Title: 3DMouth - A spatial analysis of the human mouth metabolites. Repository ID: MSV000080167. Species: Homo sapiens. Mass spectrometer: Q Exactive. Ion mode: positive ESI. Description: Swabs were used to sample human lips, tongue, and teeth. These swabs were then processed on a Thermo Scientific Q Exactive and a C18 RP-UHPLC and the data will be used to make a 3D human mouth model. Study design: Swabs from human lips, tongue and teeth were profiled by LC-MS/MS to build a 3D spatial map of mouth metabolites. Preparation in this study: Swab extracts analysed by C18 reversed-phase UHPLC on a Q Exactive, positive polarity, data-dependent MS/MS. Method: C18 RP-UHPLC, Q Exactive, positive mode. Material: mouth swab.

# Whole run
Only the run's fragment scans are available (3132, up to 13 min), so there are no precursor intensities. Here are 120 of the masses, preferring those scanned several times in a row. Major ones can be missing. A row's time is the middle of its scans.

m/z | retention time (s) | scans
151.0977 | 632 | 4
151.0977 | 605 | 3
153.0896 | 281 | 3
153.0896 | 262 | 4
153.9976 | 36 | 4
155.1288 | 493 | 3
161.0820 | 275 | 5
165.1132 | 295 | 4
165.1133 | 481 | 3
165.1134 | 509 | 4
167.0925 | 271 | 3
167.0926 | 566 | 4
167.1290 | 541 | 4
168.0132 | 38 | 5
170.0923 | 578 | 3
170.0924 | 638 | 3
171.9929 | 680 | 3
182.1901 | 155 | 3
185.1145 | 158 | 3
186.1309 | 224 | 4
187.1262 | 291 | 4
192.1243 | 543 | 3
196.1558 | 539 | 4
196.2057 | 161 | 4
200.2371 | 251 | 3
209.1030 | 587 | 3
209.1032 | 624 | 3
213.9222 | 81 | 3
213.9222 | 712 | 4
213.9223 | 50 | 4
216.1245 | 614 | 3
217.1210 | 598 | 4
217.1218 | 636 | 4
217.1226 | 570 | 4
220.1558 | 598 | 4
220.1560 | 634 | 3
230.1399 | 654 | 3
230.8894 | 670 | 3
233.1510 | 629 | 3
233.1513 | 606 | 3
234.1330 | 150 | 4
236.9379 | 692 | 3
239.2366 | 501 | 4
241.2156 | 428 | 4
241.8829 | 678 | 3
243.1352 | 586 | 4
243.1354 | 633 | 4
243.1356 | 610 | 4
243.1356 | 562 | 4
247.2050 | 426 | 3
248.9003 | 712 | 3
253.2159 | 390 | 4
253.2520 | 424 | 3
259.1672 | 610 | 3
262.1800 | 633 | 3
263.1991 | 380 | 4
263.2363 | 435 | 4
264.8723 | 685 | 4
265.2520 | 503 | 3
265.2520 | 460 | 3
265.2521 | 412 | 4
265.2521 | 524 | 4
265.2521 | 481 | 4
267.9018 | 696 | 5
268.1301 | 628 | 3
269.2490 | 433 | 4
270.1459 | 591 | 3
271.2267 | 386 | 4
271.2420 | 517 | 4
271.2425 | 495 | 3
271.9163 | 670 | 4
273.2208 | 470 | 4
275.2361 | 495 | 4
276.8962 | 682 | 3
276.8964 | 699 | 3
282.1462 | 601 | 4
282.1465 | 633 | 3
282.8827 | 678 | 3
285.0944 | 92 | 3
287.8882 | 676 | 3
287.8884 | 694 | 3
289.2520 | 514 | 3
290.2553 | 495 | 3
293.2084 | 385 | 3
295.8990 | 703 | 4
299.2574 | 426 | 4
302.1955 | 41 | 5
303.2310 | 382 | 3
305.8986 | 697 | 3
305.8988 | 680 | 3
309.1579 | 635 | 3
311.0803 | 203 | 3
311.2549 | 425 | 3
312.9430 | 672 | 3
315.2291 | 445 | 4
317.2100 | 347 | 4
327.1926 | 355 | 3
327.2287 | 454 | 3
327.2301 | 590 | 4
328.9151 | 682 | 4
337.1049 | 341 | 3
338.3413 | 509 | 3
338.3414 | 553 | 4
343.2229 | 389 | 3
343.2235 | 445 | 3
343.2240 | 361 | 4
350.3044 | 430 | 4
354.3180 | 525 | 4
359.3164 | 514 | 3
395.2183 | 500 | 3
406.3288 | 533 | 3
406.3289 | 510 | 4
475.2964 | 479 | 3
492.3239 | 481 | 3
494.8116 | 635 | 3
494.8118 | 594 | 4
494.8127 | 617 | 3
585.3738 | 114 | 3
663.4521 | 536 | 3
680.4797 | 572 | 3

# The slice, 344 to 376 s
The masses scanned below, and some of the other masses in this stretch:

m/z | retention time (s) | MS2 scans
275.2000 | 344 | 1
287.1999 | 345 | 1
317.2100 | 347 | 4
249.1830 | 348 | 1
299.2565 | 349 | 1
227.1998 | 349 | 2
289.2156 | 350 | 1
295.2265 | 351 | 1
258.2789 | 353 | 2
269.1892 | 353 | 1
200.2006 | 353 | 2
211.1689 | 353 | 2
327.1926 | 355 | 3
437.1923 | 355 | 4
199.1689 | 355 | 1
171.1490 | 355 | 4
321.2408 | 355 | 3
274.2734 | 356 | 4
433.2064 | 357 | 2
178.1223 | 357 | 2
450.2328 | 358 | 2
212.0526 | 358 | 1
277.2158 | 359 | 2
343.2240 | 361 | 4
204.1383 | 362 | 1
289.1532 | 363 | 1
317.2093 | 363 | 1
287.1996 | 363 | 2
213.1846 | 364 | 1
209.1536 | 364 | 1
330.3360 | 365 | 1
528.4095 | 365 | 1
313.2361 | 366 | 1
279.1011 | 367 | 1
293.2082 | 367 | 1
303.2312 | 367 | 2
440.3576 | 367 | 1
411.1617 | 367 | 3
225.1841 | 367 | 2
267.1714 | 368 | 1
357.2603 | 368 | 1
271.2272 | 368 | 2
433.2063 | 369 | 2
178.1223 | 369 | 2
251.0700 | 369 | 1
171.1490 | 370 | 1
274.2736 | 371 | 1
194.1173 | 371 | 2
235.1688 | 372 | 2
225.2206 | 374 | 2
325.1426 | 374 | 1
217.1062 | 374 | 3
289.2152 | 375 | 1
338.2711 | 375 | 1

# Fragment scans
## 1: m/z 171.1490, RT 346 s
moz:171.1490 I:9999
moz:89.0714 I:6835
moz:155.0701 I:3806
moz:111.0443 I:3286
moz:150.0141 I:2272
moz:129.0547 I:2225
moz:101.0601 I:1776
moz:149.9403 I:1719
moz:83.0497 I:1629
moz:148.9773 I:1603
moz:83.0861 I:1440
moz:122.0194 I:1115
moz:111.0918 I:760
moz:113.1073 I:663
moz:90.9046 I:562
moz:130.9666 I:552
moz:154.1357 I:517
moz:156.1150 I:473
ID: Ion C9H19N2O+, likely [M+H]+ of C9H18N2O; structure open.

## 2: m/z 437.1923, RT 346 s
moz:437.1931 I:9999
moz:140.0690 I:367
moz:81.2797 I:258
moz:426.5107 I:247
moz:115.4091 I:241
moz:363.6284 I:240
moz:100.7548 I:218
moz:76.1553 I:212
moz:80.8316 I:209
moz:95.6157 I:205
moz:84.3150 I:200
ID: Ion formula probably C24H30NaO6+. A better scan would help confirm this.

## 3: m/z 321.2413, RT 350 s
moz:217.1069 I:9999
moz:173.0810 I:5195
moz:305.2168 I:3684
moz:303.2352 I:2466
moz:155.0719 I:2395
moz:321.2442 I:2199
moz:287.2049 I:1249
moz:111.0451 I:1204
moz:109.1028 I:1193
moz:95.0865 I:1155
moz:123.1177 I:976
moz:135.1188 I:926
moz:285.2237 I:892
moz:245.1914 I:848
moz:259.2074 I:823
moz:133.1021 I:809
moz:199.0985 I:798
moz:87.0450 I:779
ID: Ion C20H33O3+, likely [M+H]+ of C20H32O3; structure open. Some main peaks are unassigned, so the spectrum may be mixed.

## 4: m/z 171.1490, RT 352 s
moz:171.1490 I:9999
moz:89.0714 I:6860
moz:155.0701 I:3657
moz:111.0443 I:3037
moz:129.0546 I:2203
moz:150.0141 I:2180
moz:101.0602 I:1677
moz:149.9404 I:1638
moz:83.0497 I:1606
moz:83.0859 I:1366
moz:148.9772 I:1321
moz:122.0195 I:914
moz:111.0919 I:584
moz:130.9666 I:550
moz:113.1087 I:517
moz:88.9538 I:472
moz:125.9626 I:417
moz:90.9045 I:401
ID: Ion C9H19N2O+, likely [M+H]+ of C9H18N2O; structure open.

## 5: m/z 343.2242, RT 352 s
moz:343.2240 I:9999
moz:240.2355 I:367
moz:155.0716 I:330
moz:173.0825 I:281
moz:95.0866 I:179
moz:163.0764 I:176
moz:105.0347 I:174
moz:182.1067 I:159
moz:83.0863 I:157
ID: Ion formula probably C20H32NaO3+.
Peak formulas, by exact mass:
  343.2240: precursor
  163.0764: C10H11O2+ (loss of C10H21NaO)
  155.0716: C8H11O3+ (loss of C12H21Na)
  105.0347: C7H5O+
  95.0866: C7H11+
  83.0863: C6H11+

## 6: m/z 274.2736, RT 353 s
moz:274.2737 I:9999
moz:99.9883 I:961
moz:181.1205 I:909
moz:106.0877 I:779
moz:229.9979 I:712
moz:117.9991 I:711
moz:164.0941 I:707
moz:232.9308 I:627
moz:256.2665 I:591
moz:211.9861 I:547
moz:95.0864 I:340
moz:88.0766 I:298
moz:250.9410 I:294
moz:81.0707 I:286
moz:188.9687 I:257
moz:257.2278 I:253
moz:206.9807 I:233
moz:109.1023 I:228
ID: Ion formula C16H36NO2+; adduct and structure open.

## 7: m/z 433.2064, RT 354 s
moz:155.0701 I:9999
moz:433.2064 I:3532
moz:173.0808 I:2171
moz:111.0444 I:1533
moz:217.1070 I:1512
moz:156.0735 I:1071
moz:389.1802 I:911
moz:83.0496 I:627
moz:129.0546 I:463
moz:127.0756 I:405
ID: Tentatively 1,4,7,14,17,20-hexaoxacyclohexacosane-8,13,21,26-tetrone, O=C1CCCCC(=O)OCCOCCOC(=O)CCCCC(=O)OCCOCCO1 (C20H32O10, [M+H]+). Likely class: Carboxylic acids and derivatives.
Structure candidates for C20H32O10 [M+H]+, most likely first:
  1,4,7,14,17,20-hexaoxacyclohexacosane-8,13,21,26-tetrone, O=C1CCCCC(=O)OCCOCCOC(=O)CCCCC(=O)OCCOCCO1, p=0.67
  not listed, p=0.33
Peak formulas, by exact mass:
  433.2064: precursor
  217.1070: C10H17O5+
  173.0808: C8H13O4+
  155.0701: C8H11O3+
  129.0546: C6H9O3+
  127.0756: C7H11O2+
  111.0444: C6H7O2+
  83.0496: C5H7O+

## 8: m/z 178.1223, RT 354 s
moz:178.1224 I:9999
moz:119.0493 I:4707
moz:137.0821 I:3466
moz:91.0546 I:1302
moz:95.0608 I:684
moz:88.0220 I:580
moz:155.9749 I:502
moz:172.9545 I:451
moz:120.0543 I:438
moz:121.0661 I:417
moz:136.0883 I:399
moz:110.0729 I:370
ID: Ion formula C11H16NO+; adduct and structure open. A better scan would help confirm this.
Peak formulas, by exact mass:
  178.1224: precursor
  121.0661: C8H9O+ (loss of C3H7N)
  119.0493: C8H7O+ (loss of C3H9N)
  91.0546: C7H7+ (loss of C4H9NO)

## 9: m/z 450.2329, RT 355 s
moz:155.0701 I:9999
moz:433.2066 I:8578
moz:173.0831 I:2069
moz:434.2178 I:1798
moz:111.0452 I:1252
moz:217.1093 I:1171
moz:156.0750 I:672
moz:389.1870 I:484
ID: Tentatively Lactone G (AA-DEG), O=C1CCCCC(=O)OCCOCCO1 (C10H16O5, [2M+NH4]+). This ion alone may not settle the call.
Peak formulas, by exact mass:
  434.2178: C20H34O10+•
  155.0701: C8H11O3+
  111.0452: C6H7O2+

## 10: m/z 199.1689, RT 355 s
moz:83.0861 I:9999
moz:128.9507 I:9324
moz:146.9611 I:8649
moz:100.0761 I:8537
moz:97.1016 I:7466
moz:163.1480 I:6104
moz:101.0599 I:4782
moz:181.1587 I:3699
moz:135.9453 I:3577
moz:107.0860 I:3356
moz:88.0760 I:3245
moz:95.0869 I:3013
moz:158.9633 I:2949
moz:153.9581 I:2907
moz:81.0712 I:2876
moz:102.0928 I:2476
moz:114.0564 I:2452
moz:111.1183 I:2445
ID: Ion formula C12H23O2+; adduct and structure open. This ion alone may not settle the call.

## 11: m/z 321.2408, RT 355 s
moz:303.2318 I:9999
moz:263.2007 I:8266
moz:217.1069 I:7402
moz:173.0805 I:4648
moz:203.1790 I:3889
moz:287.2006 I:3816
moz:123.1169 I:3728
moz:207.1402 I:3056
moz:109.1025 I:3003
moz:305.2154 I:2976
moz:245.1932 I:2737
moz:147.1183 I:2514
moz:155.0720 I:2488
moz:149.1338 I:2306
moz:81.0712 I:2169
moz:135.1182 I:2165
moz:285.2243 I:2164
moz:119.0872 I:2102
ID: Ion formula probably C20H33O3+. A better scan would help confirm this.
Peak formulas, by exact mass:
  303.2318: C20H31O2+ (loss of H2O)
  287.2006: C19H27O2+
  263.2007: C17H27O2+ (loss of C3H6O)
  155.0720: C8H11O3+ (loss of C12H22)
  149.1338: C11H17+ (loss of C9H16O3)
  147.1183: C11H15+ (loss of C9H18O3)
  135.1182: C10H15+ (loss of C10H18O3)
  123.1169: C9H15+ (loss of C11H18O3)
  109.1025: C8H13+
  81.0712: C6H9+

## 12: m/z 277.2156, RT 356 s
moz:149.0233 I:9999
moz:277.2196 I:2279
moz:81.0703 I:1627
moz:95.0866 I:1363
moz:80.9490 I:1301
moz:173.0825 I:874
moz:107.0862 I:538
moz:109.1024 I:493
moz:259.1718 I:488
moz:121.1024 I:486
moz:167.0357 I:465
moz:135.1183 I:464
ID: Ion formula probably C18H29O2+. A better scan would help confirm this. Some main peaks are unassigned, so the spectrum may be mixed.

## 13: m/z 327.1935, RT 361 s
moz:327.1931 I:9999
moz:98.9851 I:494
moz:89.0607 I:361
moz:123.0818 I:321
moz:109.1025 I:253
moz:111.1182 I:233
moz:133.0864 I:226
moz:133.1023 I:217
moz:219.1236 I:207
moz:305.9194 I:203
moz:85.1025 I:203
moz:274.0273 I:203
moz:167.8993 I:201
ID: Ion formula probably C19H28NaO3+. This ion alone may not settle the call.
Peak formulas, by exact mass:
  327.1931: precursor
  133.1023: C10H13+ (loss of C9H15NaO3)
  123.0818: C8H11O+
  111.1182: C8H15+
  109.1025: C8H13+
  85.1025: C6H13+

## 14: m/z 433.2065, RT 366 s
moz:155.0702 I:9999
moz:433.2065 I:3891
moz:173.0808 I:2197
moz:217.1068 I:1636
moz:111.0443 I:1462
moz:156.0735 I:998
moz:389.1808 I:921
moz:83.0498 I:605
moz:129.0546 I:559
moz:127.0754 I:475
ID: Tentatively 1,4,7,14,17,20-hexaoxacyclohexacosane-8,13,21,26-tetrone, O=C1CCCCC(=O)OCCOCCOC(=O)CCCCC(=O)OCCOCCO1 (C20H32O10, [M+H]+). Likely class: Carboxylic acids and derivatives.
Structure candidates for C20H32O10 [M+H]+, most likely first:
  1,4,7,14,17,20-hexaoxacyclohexacosane-8,13,21,26-tetrone, O=C1CCCCC(=O)OCCOCCOC(=O)CCCCC(=O)OCCOCCO1, p=0.67
  not listed, p=0.33
Peak formulas, by exact mass:
  433.2065: precursor
  389.1808: C18H29O9+ (loss of C2H4O)
  173.0808: C8H13O4+
  155.0702: C8H11O3+
  129.0546: C6H9O3+
  127.0754: C7H11O2+
  111.0443: C6H7O2+
  83.0498: C5H7O+

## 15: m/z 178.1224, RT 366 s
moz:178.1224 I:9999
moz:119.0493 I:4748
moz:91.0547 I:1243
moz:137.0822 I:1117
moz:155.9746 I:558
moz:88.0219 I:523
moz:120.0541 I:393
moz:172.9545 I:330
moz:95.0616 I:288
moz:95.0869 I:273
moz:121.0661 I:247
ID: Ion formula C11H16NO+; adduct and structure open. A better scan would help confirm this.
Peak formulas, by exact mass:
  178.1224: precursor
  121.0661: C8H9O+ (loss of C3H7N)
  119.0493: C8H7O+ (loss of C3H9N)
  95.0869: C7H11+ (loss of C4H5NO)
  91.0547: C7H7+ (loss of C4H9NO)

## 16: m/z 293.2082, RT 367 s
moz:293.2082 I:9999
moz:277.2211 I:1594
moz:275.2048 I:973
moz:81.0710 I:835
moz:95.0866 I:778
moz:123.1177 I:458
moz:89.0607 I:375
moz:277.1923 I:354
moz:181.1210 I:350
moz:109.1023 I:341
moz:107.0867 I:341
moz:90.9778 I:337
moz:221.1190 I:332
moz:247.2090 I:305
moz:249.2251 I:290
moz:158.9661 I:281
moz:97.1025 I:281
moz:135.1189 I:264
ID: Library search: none. No formula scored well. Small ions: 123.1177 C9H15+, 109.1023 C8H13+, 95.0866 C7H11+, 89.0607 C4H9O2+, 81.0710 C6H9+.

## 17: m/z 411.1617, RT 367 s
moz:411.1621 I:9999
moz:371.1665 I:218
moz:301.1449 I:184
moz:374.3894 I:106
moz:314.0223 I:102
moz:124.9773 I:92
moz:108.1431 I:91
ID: Ion formula probably C18H28NaO9+. This ion alone may not settle the call.

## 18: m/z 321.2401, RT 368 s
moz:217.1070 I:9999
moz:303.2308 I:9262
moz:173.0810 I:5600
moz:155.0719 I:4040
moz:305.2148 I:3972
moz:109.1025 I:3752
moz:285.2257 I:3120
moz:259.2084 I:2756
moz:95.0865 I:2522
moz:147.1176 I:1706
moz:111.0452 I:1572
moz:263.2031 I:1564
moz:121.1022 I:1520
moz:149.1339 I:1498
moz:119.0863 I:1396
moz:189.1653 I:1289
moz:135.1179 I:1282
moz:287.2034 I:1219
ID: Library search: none. No formula scored well. Precursor loses H2O to 303.2308. Small ions: 121.1022 C9H13+, 119.0863 C9H11+, 111.0452 C6H7O2+, 109.1025 C8H13+, 95.0865 C7H11+.

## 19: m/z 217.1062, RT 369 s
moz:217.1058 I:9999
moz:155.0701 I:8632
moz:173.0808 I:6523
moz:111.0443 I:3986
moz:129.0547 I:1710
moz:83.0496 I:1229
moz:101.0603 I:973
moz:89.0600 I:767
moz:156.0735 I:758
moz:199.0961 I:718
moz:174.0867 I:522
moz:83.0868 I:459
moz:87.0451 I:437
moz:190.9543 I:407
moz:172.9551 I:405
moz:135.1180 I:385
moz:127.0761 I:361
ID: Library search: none. No formula scored well. Small ions: 101.0603 C5H9O2+, 89.0600 C4H9O2+, 87.0451 C4H7O2+, 83.0496 C5H7O+.

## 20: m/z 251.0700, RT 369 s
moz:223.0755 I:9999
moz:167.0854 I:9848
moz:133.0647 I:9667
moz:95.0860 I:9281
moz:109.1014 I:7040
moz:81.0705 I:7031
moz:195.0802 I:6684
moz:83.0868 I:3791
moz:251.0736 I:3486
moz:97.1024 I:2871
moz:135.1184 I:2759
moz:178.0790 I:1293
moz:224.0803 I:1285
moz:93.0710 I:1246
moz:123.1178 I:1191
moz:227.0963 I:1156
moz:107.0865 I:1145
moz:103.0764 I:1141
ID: Ion formula probably C16H11O3+.

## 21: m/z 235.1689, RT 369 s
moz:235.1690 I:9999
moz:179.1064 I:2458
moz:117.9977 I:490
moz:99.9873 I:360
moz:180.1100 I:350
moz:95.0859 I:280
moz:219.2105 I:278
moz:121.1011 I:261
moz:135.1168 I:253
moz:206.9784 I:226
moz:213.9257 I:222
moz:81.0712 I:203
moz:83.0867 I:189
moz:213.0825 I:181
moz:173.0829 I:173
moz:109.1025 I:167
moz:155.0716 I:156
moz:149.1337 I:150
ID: Ion formula probably C15H23O2+.

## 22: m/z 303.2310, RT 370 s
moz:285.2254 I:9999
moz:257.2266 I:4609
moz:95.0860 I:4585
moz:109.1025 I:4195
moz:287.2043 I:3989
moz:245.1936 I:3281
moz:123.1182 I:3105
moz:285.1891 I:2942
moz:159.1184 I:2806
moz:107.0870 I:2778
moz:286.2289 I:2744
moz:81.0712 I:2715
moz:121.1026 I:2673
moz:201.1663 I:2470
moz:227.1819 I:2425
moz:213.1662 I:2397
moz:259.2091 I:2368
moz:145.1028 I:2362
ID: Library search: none. No formula scored well. Precursor loses CH2O2 to 257.2266. Small ions: 123.1182 C9H15+, 95.0860 C7H11+.

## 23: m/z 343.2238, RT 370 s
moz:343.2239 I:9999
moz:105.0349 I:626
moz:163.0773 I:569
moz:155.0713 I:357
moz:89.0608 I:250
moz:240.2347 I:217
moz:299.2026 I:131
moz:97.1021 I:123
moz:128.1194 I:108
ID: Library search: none. No formula scored well. Small ions: 155.0713 C8H11O3+, 97.1021 C7H13+, 89.0608 C4H9O2+.

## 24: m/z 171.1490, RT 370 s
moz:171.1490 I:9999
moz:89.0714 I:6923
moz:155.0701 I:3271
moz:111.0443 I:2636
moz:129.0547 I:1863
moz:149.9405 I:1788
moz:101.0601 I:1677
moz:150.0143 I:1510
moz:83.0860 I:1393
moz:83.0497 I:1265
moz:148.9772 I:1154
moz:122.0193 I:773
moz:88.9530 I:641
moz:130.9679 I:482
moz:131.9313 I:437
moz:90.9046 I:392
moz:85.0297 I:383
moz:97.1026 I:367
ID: Ion C9H19N2O+, likely [M+H]+ of C9H18N2O; structure open.

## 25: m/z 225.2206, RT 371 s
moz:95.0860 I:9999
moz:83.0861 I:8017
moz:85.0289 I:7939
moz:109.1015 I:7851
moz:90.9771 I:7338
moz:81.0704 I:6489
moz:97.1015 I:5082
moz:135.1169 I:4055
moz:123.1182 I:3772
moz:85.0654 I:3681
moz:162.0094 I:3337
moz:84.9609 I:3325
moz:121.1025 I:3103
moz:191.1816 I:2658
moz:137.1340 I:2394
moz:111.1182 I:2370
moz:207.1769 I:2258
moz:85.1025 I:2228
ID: Ion C15H29O+, likely [M+H]+ of C15H28O; structure open.
Structure candidates for C15H28O [M+H]+, most likely first:
  Cyclopentadecanone, O=C1CCCCCCCCCCCCCC1, p=0.09
  Pentadec-8-en-2-one, CCCCCCC=CCCCCCC(C)=O, p=0.03
  not listed, p=0.88
Peak formulas, by exact mass:
  137.1340: C10H17+ (loss of C5H12O)
  123.1182: C9H15+ (loss of C6H14O)
  121.1025: C9H13+
  111.1182: C8H15+ (loss of C7H14O)
  109.1015: C8H13+ (loss of C7H16O)
  97.1015: C7H13+ (loss of C8H16O)
  95.0860: C7H11+ (loss of C8H18O)
  85.1025: C6H13+ (loss of C9H16O)
  85.0654: C5H9O+ (loss of C10H20)
  83.0861: C6H11+ (loss of C9H18O)
  81.0704: C6H9+ (loss of C9H20O)

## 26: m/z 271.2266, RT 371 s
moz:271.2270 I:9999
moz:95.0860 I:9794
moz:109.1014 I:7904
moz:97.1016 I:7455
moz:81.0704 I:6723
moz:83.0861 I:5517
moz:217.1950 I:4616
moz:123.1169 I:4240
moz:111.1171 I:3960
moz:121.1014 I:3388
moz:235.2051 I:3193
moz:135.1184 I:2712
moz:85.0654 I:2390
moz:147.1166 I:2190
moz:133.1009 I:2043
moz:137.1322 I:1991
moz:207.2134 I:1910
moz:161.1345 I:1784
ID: Ion C16H31O3+, likely [M+H]+ of C16H30O3; structure open.
Peak formulas, by exact mass:
  271.2270: precursor
  217.1950: C16H25+ (loss of 3 H2O)
  147.1166: C11H15+
  137.1322: C10H17+ (loss of C6H14O3)
  135.1184: C10H15+
  133.1009: C10H13+
  123.1169: C9H15+ (loss of C7H16O3)
  121.1014: C9H13+
  111.1171: C8H15+ (loss of C8H16O3)
  109.1014: C8H13+ (loss of C8H18O3)
  97.1016: C7H13+ (loss of C9H18O3)
  95.0860: C7H11+ (loss of C9H20O3)
  85.0654: C5H9O+ (loss of C11H22O2)
  83.0861: C6H11+ (loss of C10H20O3)
  81.0704: C6H9+ (loss of C10H22O3)

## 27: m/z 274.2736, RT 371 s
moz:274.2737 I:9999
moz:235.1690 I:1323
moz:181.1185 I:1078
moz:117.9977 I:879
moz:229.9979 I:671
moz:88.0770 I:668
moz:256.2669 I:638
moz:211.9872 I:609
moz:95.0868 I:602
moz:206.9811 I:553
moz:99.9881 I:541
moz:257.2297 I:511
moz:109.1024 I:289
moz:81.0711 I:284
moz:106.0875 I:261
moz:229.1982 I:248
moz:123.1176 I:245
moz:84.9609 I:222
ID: Ion formula probably C16H36NO2+.

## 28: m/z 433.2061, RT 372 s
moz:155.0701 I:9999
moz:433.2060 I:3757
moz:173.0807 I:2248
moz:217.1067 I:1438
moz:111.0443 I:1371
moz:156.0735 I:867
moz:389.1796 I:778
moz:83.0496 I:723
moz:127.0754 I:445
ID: Tentatively Lactone G (AA-DEG), O=C1CCCCC(=O)OCCOCCO1 (C10H16O5, [2M+H]+). This ion alone may not settle the call.
Peak formulas, by exact mass:
  433.2060: precursor
  173.0807: C8H13O4+
  155.0701: C8H11O3+
  127.0754: C7H11O2+
  111.0443: C6H7O2+
  83.0496: C5H7O+

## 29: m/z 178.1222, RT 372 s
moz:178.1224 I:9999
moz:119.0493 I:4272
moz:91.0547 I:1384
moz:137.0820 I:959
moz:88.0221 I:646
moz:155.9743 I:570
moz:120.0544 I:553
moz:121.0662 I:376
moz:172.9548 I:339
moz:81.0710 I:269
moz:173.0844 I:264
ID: Ion formula C11H16NO+; adduct and structure open.
Peak formulas, by exact mass:
  178.1224: precursor
  121.0662: C8H9O+ (loss of C3H7N)
  119.0493: C8H7O+ (loss of C3H9N)
  91.0547: C7H7+ (loss of C4H9NO)
  81.0710: C6H9+ (loss of C5H7NO)

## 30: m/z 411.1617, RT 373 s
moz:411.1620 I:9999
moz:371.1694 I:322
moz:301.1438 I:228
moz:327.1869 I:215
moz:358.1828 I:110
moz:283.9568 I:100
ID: Tentatively 1,4,7,14,17-pentaoxacyclotricosane-8,13,18,23-tetrone, O=C1CCCCC(=O)OCCOC(=O)CCCCC(=O)OCCOCCO1 (C18H28O9, [M+Na]+). This ion alone may not settle the call.
Peak formulas, by exact mass:
  411.1620: precursor
  301.1438: C16H22NaO4+ (loss of C2H6O5)

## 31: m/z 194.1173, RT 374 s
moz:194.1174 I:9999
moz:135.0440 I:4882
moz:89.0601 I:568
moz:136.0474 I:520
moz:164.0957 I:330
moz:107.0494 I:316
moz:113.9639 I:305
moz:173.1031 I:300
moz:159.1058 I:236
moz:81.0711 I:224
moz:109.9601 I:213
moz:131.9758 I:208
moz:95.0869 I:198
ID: Ion formula C11H16NO2+; adduct and structure open.
Structure candidates for C11H16NO2 [M]+, most likely first:
  (4-carboxyphenyl)methyl-trimethylazanium, C[N+](C)(C)Cc1ccc(C(=O)O)cc1, p=0.09
  C[N+](C)(C)CC(=O)c1ccc(O)cc1 (in silico), p=0.05
  not listed, p=0.86
Peak formulas, by exact mass:
  194.1174: precursor
  135.0440: C8H7O2+ (loss of C3H9N)
  107.0494: C7H7O+ (loss of C4H9NO)
  95.0869: C7H11+ (loss of C4H5NO2)
  81.0711: C6H9+ (loss of C5H7NO2)

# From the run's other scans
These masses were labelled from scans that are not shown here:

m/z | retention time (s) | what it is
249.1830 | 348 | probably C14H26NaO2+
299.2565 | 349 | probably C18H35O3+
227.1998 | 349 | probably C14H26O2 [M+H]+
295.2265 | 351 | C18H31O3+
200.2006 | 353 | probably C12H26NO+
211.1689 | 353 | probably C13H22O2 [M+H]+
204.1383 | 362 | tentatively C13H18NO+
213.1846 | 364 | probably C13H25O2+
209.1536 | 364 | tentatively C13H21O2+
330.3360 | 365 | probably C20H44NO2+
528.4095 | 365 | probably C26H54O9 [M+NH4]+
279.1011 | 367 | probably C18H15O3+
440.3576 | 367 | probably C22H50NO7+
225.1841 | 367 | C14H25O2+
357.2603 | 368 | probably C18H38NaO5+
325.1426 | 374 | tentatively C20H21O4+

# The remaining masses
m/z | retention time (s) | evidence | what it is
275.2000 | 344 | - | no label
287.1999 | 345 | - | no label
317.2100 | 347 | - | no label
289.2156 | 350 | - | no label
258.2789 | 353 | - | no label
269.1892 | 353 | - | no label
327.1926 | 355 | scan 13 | tentatively C19H28NaO3+
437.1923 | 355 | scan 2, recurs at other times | tentatively C24H30NaO6+ (perhaps background, or a peak's tail)
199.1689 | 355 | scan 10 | probably C12H23O2+
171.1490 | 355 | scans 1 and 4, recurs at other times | probably C9H18N2O [M+H]+ (perhaps background, or a peak's tail)
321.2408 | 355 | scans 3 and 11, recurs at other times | probably C20H32O3 [M+H]+ (the spectrum may be mixed) (perhaps background, or a peak's tail)
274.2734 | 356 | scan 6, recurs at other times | probably C16H36NO2+ (perhaps background, or a peak's tail)
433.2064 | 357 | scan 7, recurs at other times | tentatively 1,4,7,14,17,20-hexaoxacyclohexacosane-8,13,21,26-tetrone, C20H32O10 [M+H]+, usually a lab contaminant (perhaps background, or a peak's tail)
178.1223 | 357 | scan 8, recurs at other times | probably C11H16NO+ (perhaps background, or a peak's tail)
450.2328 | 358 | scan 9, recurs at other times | tentatively Lactone G (AA-DEG), C10H16O5 [2M+NH4]+, usually a lab contaminant (perhaps background, or a peak's tail)
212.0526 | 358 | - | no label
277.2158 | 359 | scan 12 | tentatively C18H29O2+ (the spectrum may be mixed)
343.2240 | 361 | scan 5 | tentatively C20H32NaO3+
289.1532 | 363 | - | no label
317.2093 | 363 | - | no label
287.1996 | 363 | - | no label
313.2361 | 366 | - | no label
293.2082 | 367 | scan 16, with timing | probably [M+Na]+ of the molecule that gives 271.2272 (C16H30O3)
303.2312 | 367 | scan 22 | no label
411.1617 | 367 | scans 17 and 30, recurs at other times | tentatively 1,4,7,14,17-pentaoxacyclotricosane-8,13,18,23-tetrone, C18H28O9 [M+Na]+, usually a lab contaminant (perhaps background, or a peak's tail)
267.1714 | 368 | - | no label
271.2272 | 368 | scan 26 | probably C16H30O3 [M+H]+
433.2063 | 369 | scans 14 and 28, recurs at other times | tentatively 1,4,7,14,17,20-hexaoxacyclohexacosane-8,13,21,26-tetrone, C20H32O10 [M+H]+, usually a lab contaminant (perhaps background, or a peak's tail)
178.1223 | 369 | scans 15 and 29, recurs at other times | probably C11H16NO+ (perhaps background, or a peak's tail)
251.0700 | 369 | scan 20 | tentatively C16H11O3+
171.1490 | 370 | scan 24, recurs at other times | probably C9H18N2O [M+H]+ (perhaps background, or a peak's tail)
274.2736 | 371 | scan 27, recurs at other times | tentatively C16H36NO2+ (perhaps background, or a peak's tail)
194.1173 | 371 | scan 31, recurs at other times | C11H16NO2+ (perhaps background, or a peak's tail)
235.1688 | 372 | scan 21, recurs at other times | tentatively C15H23O2+ (perhaps background, or a peak's tail)
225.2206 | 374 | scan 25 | probably C15H28O [M+H]+
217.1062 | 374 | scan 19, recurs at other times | no label (perhaps background, or a peak's tail)
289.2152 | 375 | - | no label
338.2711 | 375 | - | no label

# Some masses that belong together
- At 368 s, 2 masses probably come from one molecule, C16H30O3: 271.2272 [M+H]+ and 293.2082 [M+Na]+.